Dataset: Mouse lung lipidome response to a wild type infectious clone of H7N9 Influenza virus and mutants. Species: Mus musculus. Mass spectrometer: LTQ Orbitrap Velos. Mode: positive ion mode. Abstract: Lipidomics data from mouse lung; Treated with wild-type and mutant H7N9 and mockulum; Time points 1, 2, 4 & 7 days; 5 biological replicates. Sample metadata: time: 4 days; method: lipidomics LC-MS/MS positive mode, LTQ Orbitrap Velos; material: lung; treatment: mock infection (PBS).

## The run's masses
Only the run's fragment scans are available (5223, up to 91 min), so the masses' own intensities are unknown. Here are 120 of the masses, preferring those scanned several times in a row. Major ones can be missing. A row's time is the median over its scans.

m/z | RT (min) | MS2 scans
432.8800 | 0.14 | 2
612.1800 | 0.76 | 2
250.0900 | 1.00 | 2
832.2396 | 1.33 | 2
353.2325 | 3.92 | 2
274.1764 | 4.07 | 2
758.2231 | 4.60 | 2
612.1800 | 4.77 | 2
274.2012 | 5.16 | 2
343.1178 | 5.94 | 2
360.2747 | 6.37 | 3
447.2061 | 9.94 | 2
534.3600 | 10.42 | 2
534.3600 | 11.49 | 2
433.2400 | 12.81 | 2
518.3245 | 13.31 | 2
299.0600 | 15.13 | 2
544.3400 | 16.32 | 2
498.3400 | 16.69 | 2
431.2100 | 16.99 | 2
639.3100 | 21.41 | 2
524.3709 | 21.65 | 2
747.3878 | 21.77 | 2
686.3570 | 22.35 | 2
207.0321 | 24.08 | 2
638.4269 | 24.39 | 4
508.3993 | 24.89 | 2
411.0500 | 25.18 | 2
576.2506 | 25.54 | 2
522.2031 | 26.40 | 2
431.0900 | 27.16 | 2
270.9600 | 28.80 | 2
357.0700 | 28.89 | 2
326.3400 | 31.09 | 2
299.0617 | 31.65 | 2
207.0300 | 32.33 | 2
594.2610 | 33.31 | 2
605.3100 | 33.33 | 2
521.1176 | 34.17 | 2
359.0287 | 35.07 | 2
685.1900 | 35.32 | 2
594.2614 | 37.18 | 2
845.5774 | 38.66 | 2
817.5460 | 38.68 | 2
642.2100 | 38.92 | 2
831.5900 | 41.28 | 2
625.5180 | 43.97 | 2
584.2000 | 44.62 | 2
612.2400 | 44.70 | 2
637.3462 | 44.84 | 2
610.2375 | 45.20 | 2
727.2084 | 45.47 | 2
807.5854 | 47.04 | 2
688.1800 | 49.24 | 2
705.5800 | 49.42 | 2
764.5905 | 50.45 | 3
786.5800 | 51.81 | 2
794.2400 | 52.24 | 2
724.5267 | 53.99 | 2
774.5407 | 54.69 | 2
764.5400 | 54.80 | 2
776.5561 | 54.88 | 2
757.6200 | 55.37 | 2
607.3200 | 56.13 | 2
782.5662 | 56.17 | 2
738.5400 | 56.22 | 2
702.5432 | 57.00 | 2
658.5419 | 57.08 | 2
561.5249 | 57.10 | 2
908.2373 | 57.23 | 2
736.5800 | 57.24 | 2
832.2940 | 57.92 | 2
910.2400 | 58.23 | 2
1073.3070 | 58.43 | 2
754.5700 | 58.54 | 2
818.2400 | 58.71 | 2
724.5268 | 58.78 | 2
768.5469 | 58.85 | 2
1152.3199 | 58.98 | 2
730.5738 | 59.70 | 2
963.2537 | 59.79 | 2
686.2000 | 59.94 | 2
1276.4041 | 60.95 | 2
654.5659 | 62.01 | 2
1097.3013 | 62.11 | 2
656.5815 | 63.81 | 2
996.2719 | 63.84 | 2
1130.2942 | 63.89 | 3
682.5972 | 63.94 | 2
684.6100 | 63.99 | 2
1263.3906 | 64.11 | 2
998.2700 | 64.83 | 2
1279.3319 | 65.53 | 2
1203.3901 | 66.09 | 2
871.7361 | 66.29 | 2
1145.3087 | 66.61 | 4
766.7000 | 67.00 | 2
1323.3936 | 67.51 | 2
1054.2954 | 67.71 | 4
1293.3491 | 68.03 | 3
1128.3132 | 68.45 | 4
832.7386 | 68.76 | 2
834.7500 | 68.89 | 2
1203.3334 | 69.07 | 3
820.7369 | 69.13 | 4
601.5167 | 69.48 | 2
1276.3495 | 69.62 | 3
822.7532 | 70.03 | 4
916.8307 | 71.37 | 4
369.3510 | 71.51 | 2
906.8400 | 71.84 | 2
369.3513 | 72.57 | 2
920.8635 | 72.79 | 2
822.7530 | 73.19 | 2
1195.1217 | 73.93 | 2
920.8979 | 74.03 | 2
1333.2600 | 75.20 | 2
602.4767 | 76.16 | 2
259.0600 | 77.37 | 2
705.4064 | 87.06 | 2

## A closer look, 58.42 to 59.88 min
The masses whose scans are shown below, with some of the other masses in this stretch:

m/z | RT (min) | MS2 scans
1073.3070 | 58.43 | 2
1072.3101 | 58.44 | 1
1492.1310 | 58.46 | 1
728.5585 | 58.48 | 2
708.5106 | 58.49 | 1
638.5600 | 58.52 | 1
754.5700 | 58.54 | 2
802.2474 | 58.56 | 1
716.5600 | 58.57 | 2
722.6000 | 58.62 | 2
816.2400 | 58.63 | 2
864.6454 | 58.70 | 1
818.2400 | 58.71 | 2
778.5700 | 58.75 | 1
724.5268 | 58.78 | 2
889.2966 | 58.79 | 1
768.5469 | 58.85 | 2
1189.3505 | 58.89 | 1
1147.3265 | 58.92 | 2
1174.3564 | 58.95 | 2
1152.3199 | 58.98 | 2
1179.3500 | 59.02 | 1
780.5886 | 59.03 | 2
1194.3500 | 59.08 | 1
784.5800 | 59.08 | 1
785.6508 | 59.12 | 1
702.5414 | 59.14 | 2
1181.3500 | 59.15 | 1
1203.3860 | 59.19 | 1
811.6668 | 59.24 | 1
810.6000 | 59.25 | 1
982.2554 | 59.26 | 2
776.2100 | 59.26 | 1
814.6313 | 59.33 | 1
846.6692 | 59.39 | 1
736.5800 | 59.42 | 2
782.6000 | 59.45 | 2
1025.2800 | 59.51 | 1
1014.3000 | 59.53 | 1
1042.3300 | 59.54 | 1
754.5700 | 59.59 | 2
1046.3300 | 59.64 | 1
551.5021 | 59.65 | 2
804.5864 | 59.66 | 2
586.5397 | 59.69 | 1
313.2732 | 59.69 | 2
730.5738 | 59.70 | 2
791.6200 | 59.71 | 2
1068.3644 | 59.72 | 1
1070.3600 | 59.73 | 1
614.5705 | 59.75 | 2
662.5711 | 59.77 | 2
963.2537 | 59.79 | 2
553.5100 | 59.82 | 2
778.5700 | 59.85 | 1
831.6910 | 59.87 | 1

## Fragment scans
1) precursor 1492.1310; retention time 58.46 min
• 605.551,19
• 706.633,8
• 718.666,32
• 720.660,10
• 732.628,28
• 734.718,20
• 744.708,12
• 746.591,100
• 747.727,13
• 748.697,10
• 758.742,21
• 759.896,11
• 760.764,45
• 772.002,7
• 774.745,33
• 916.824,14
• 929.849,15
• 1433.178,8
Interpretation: Ion formula probably C82H161N2O16P2+. Another ion of the same compound would help confirm this. Some main peaks are unassigned, so the spectrum may be mixed.

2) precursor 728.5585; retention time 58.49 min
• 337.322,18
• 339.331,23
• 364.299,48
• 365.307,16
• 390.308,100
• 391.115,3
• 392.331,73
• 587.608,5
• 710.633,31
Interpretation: Ion formula probably C41H79NO7P+. This scan alone may not settle the call.

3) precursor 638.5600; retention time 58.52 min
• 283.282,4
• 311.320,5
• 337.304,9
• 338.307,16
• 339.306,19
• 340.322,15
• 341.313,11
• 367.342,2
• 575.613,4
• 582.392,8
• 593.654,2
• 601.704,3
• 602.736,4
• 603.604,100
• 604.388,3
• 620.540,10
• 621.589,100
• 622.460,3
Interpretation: Reads as inorganic or metal-containing ion. This scan alone may not settle the call.

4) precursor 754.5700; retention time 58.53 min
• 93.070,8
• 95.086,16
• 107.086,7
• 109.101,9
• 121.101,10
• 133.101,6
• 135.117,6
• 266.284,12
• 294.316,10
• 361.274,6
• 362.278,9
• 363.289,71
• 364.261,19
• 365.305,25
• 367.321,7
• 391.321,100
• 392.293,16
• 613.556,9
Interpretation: [M+H]+ of PE O-38:4, C43H80NO7P.
Fragment ions:
  m/z 93.070 C7H9+
  m/z 95.086 C7H11+
  m/z 107.086 C8H11+
  m/z 109.101 C8H13+
  m/z 121.101 C9H13+
  m/z 133.101 C10H13+
  m/z 135.117 C10H15+
  m/z 266.284 C18H36N+
  m/z 294.316 C20H40N+
  m/z 361.274 C23H37O3+
  m/z 363.289 C23H39O3+
  m/z 364.261 C18H39NO4P+
  m/z 365.305 C23H41O3+
  m/z 367.321 C23H43O3+
  m/z 391.321 C25H43O3+
  m/z 392.293 C20H43NO4P+
  m/z 613.556 C41H73O3+

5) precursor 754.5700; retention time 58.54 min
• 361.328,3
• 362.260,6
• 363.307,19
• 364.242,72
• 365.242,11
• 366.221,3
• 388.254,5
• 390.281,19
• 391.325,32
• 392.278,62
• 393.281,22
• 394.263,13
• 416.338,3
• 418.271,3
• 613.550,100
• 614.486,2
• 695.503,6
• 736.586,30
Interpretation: [M+H]+ of PE O-38:4, C43H80NO7P. This scan alone may not settle the call.
Fragment ions:
  m/z 390.281 C27H36NO+
  m/z 391.325 C28H41N+•
  m/z 394.263 C23H39O3P+•
  m/z 695.503 C40H72O7P+ (C3H9N lost)

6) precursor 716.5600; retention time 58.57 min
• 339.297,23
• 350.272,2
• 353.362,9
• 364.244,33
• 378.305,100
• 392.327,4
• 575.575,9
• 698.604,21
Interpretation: Composition C40H79NO7P+; not identified further. Class: Glycerophospholipids. This scan alone may not settle the call.
Fragment ions:
  m/z 575.575 C39H75O2+

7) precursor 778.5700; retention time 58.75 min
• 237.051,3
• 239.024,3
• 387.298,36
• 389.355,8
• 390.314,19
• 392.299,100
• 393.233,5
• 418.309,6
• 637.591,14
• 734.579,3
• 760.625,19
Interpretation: Composition C45H81NO7P+; not identified further.

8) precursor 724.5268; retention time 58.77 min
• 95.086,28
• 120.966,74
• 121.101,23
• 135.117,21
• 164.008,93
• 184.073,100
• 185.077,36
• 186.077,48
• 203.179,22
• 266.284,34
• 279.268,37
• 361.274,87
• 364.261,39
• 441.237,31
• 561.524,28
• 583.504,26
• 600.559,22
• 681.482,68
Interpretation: Ion formula probably C41H75NO7P+.
Fragment ions:
  m/z 95.086 C7H11+
  m/z 121.101 C9H13+
  m/z 135.117 C10H15+
  m/z 184.073 C5H15NO4P+
  m/z 203.179 C15H23+
  m/z 266.284 C18H36N+
  m/z 279.268 C19H35O+
  m/z 361.274 C23H37O3+
  m/z 364.261 C18H39NO4P+
  m/z 561.524 C37H69O3+
  m/z 681.482 C39H70O7P+ (C2H5N lost)

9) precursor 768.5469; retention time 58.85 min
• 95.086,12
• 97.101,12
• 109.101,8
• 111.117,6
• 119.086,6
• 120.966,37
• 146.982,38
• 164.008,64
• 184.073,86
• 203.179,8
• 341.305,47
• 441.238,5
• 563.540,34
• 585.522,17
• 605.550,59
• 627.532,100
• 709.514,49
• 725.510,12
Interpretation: Fragments with one fitting formula: 119.086 C9H11+, 111.117 C8H15+, 109.101 C8H13+, 97.101 C7H13+, 95.086 C7H11+. No formula scored well. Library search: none.

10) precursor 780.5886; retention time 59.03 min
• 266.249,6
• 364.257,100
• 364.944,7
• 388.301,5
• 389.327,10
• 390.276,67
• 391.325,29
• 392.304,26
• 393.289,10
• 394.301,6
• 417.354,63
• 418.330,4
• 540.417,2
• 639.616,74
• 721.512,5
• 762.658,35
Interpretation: Ion formula probably C45H83NO7P+.

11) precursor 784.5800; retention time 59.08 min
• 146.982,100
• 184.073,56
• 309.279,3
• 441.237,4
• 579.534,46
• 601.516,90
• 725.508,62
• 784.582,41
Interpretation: Ion formula probably C42H84NNaO8P+.
Fragment ions:
  m/z 146.982 C2H5NaO4P+
  m/z 441.237 C21H39NaO6P+
  m/z 601.516 C37H70NaO4+
  m/z 725.508 C39H75NaO8P+ (C3H9N lost)
  m/z 784.582 C42H84NNaO8P+ (precursor)

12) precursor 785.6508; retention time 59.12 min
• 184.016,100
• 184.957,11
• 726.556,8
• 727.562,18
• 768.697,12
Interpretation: Probably SM 40:2;O2, C45H89N2O6P, as [M+H]+. This scan alone may not settle the call.
Fragment ions:
  m/z 184.016 C7H7NO3P+

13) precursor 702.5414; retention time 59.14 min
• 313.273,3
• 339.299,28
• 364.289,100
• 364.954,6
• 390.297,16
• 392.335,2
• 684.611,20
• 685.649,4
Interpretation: Composition C39H77NO7P+; not identified further. Class: Glycerophospholipids. This scan alone may not settle the call.

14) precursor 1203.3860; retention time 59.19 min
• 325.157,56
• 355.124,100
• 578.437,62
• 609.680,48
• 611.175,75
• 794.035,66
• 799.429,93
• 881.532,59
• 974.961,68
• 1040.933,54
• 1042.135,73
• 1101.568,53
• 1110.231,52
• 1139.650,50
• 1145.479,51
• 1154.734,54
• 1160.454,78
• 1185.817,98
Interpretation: Ion formula probably C58H68NaO26+. Some main peaks are unassigned, so the spectrum may be mixed.

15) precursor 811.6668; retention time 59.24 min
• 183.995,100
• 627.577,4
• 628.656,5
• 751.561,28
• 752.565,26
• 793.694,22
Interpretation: Probably SM 42:3;O2, C47H91N2O6P, as [M+H]+. Another ion of the same compound would help confirm this.

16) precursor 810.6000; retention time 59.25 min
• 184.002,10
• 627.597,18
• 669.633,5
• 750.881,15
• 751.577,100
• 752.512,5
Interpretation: Ion formula probably C46H85NO8P+. Some main peaks are unassigned, so the spectrum may be mixed.

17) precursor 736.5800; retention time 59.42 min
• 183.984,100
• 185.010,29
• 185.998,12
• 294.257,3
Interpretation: Ion formula probably C40H83NO8P+. This scan alone may not settle the call. Some main peaks are unassigned, so the spectrum may be mixed.

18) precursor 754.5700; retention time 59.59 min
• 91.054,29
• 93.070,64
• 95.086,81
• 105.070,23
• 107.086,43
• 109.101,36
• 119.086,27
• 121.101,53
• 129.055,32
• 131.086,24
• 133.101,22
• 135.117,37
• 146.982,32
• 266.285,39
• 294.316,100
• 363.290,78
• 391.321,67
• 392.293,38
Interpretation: Composition C43H81NO7P+; not identified further. Class: Glycerophospholipids.
Fragment ions:
  m/z 91.054 C7H7+
  m/z 93.070 C7H9+
  m/z 95.086 C7H11+
  m/z 105.070 C8H9+
  m/z 107.086 C8H11+
  m/z 109.101 C8H13+
  m/z 119.086 C9H11+
  m/z 121.101 C9H13+
  m/z 129.055 C6H9O3+
  m/z 131.086 C10H11+
  m/z 133.101 C10H13+
  m/z 135.117 C10H15+
  m/z 266.285 C18H36N+
  m/z 294.316 C20H40N+
  m/z 363.290 C23H39O3+
  m/z 391.321 C25H43O3+
  m/z 392.293 C20H43NO4P+

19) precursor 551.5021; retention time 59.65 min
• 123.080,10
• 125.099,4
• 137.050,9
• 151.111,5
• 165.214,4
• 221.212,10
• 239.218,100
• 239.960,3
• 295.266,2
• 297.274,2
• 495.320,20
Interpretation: Composition C35H67O4+; not identified further. This scan alone may not settle the call.

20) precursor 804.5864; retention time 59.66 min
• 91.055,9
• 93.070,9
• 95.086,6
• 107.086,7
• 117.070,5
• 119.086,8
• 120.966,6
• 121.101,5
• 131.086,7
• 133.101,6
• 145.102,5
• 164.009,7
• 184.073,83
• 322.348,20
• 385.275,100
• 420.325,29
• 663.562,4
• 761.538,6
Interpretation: Composition C47H83NO7P+; not identified further.
Fragment ions:
  m/z 91.055 C7H7+
  m/z 93.070 C7H9+
  m/z 95.086 C7H11+
  m/z 107.086 C8H11+
  m/z 117.070 C9H9+
  m/z 119.086 C9H11+
  m/z 121.101 C9H13+
  m/z 131.086 C10H11+
  m/z 133.101 C10H13+
  m/z 145.102 C11H13+
  m/z 184.073 C5H15NO4P+
  m/z 322.348 C22H44N+
  m/z 385.275 C25H37O3+

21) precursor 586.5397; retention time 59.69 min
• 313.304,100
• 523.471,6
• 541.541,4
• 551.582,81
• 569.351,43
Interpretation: Ion formula probably C35H72NO5+. Some main peaks are unassigned, so the spectrum may be mixed.

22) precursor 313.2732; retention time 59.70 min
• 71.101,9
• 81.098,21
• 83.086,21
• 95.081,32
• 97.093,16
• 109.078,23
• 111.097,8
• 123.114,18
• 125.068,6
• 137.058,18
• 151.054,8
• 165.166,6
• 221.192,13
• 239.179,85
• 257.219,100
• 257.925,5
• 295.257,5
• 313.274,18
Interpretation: Composition C19H37O3+; not identified further. This scan alone may not settle the call. Some main peaks are unassigned, so the spectrum may be mixed.

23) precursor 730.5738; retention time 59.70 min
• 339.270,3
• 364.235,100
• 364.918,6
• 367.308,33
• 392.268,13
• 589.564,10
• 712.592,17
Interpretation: Ion formula probably C41H81NO7P+. This scan alone may not settle the call.

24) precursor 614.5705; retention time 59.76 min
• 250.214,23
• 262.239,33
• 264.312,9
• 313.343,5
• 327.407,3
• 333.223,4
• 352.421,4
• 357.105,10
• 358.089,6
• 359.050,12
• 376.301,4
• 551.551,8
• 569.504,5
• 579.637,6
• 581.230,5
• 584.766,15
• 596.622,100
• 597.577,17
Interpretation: Ion formula probably C37H76NO5+. This scan alone may not settle the call. Some main peaks are unassigned, so the spectrum may be mixed.

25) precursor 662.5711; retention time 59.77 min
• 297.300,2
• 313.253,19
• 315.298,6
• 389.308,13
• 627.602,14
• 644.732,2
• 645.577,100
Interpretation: Ion formula probably C41H76NO5+. Some main peaks are unassigned, so the spectrum may be mixed.

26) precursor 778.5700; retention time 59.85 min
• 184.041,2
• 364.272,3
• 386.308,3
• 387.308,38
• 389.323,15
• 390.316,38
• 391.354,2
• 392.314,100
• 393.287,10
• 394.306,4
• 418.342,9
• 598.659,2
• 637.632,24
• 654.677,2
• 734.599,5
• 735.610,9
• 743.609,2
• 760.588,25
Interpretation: Ion formula probably C45H81NO7P+. This scan alone may not settle the call.

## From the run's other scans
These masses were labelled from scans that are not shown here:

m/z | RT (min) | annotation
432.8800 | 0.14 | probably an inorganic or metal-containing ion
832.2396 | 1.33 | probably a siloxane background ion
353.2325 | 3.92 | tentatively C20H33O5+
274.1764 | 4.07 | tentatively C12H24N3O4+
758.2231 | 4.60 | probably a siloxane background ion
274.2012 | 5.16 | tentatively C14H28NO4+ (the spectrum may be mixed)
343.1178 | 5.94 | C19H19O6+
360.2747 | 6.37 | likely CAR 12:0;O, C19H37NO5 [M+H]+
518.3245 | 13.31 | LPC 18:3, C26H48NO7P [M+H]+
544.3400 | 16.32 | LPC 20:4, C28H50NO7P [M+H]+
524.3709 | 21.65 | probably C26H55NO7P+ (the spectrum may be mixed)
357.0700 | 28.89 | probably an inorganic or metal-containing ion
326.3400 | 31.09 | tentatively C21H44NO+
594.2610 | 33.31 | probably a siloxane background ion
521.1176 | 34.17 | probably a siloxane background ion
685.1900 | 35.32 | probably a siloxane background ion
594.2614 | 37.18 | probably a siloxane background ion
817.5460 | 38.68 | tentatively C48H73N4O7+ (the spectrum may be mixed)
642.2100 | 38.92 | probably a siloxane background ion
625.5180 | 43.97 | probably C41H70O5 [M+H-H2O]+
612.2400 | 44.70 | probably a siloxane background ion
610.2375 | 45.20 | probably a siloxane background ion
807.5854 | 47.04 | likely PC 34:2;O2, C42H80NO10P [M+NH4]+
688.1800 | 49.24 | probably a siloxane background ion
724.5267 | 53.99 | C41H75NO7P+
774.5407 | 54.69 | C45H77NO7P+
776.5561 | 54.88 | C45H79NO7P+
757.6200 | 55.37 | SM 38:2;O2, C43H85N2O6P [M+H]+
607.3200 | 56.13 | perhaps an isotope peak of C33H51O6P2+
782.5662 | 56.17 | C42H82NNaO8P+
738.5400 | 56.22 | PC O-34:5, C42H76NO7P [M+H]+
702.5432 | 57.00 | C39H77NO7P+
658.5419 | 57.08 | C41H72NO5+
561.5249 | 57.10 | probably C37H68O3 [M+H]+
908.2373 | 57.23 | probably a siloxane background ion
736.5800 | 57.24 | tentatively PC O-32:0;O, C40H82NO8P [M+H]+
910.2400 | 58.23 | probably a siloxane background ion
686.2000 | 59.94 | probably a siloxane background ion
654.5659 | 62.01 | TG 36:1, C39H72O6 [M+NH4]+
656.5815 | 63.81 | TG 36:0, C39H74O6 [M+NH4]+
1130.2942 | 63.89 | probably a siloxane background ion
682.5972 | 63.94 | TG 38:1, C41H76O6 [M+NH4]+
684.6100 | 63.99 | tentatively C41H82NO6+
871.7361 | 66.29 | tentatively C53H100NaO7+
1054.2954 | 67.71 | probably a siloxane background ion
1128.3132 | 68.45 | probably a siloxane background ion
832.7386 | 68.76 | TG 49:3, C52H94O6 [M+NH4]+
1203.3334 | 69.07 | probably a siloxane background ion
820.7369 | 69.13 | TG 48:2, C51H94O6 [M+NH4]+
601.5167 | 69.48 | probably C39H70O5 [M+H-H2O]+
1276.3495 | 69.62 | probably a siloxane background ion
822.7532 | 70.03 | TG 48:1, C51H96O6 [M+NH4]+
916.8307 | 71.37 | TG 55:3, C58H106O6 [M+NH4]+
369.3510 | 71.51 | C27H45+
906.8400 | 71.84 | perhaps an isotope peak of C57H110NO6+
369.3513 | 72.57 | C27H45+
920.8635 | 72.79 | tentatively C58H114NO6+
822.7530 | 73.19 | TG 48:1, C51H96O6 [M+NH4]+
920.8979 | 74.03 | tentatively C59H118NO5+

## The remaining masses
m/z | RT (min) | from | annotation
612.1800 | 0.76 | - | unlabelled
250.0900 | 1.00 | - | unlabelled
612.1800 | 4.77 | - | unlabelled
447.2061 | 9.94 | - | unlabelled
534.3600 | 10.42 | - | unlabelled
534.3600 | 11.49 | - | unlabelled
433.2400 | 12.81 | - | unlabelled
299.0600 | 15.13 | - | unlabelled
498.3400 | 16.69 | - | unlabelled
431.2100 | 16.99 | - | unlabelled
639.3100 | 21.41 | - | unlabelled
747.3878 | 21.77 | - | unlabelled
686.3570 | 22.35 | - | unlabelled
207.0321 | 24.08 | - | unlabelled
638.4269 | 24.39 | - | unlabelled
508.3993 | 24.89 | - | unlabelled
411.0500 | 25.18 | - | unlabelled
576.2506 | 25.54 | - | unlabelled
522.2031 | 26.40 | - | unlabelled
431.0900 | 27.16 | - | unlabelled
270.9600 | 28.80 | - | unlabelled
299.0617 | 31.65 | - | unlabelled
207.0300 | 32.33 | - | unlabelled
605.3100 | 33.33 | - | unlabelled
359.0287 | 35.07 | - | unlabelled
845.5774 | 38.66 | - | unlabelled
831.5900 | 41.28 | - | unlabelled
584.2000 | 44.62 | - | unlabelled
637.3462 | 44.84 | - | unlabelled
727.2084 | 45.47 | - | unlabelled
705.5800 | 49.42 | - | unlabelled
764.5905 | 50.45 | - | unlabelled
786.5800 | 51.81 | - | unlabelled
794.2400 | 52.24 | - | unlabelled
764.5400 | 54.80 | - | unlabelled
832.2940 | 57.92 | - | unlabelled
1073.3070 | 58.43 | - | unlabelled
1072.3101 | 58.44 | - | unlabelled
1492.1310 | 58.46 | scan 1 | tentatively C82H161N2O16P2+ (the spectrum may be mixed)
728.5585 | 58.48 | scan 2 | tentatively C41H79NO7P+
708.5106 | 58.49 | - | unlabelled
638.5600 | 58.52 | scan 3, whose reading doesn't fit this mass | unlabelled
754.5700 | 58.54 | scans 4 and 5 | PE O-38:4, C43H80NO7P [M+H]+
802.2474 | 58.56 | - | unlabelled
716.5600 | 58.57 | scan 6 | probably C40H79NO7P+
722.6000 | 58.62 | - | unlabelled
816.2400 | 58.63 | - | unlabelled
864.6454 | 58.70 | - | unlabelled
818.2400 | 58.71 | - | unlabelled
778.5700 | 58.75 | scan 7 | probably C45H81NO7P+
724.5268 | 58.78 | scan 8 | tentatively C41H75NO7P+
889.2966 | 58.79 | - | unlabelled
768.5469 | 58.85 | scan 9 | unlabelled
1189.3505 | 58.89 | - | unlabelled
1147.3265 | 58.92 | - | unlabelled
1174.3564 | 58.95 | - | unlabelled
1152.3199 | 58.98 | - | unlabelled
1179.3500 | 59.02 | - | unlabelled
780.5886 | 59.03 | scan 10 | tentatively C45H83NO7P+
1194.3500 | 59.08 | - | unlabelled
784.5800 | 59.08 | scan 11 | tentatively C42H84NNaO8P+
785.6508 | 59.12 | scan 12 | likely SM 40:2;O2, C45H89N2O6P [M+H]+
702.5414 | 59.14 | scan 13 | probably C39H77NO7P+
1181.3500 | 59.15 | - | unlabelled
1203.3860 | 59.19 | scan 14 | tentatively C58H68NaO26+ (the spectrum may be mixed)
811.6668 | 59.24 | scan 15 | likely SM 42:3;O2, C47H91N2O6P [M+H]+
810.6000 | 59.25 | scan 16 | tentatively C46H85NO8P+ (the spectrum may be mixed)
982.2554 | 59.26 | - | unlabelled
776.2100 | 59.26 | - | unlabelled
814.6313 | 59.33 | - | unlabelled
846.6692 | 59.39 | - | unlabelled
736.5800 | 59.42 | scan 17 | tentatively C40H83NO8P+ (the spectrum may be mixed)
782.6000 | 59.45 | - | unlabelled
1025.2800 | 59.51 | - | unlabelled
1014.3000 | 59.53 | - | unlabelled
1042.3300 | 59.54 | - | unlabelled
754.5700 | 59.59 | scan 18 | C43H81NO7P+
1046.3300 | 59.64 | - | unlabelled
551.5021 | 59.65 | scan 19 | probably C35H67O4+
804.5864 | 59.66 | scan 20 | C47H83NO7P+
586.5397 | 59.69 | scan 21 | tentatively C35H72NO5+ (the spectrum may be mixed)
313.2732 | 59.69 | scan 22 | probably C19H37O3+ (the spectrum may be mixed)
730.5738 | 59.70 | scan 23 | tentatively C41H81NO7P+
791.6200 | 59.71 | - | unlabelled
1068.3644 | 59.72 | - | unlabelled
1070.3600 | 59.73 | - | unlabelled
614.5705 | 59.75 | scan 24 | tentatively C37H76NO5+ (the spectrum may be mixed)
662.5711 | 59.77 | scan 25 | tentatively C41H76NO5+ (the spectrum may be mixed)
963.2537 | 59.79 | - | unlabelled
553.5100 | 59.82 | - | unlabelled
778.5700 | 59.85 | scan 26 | tentatively C45H81NO7P+
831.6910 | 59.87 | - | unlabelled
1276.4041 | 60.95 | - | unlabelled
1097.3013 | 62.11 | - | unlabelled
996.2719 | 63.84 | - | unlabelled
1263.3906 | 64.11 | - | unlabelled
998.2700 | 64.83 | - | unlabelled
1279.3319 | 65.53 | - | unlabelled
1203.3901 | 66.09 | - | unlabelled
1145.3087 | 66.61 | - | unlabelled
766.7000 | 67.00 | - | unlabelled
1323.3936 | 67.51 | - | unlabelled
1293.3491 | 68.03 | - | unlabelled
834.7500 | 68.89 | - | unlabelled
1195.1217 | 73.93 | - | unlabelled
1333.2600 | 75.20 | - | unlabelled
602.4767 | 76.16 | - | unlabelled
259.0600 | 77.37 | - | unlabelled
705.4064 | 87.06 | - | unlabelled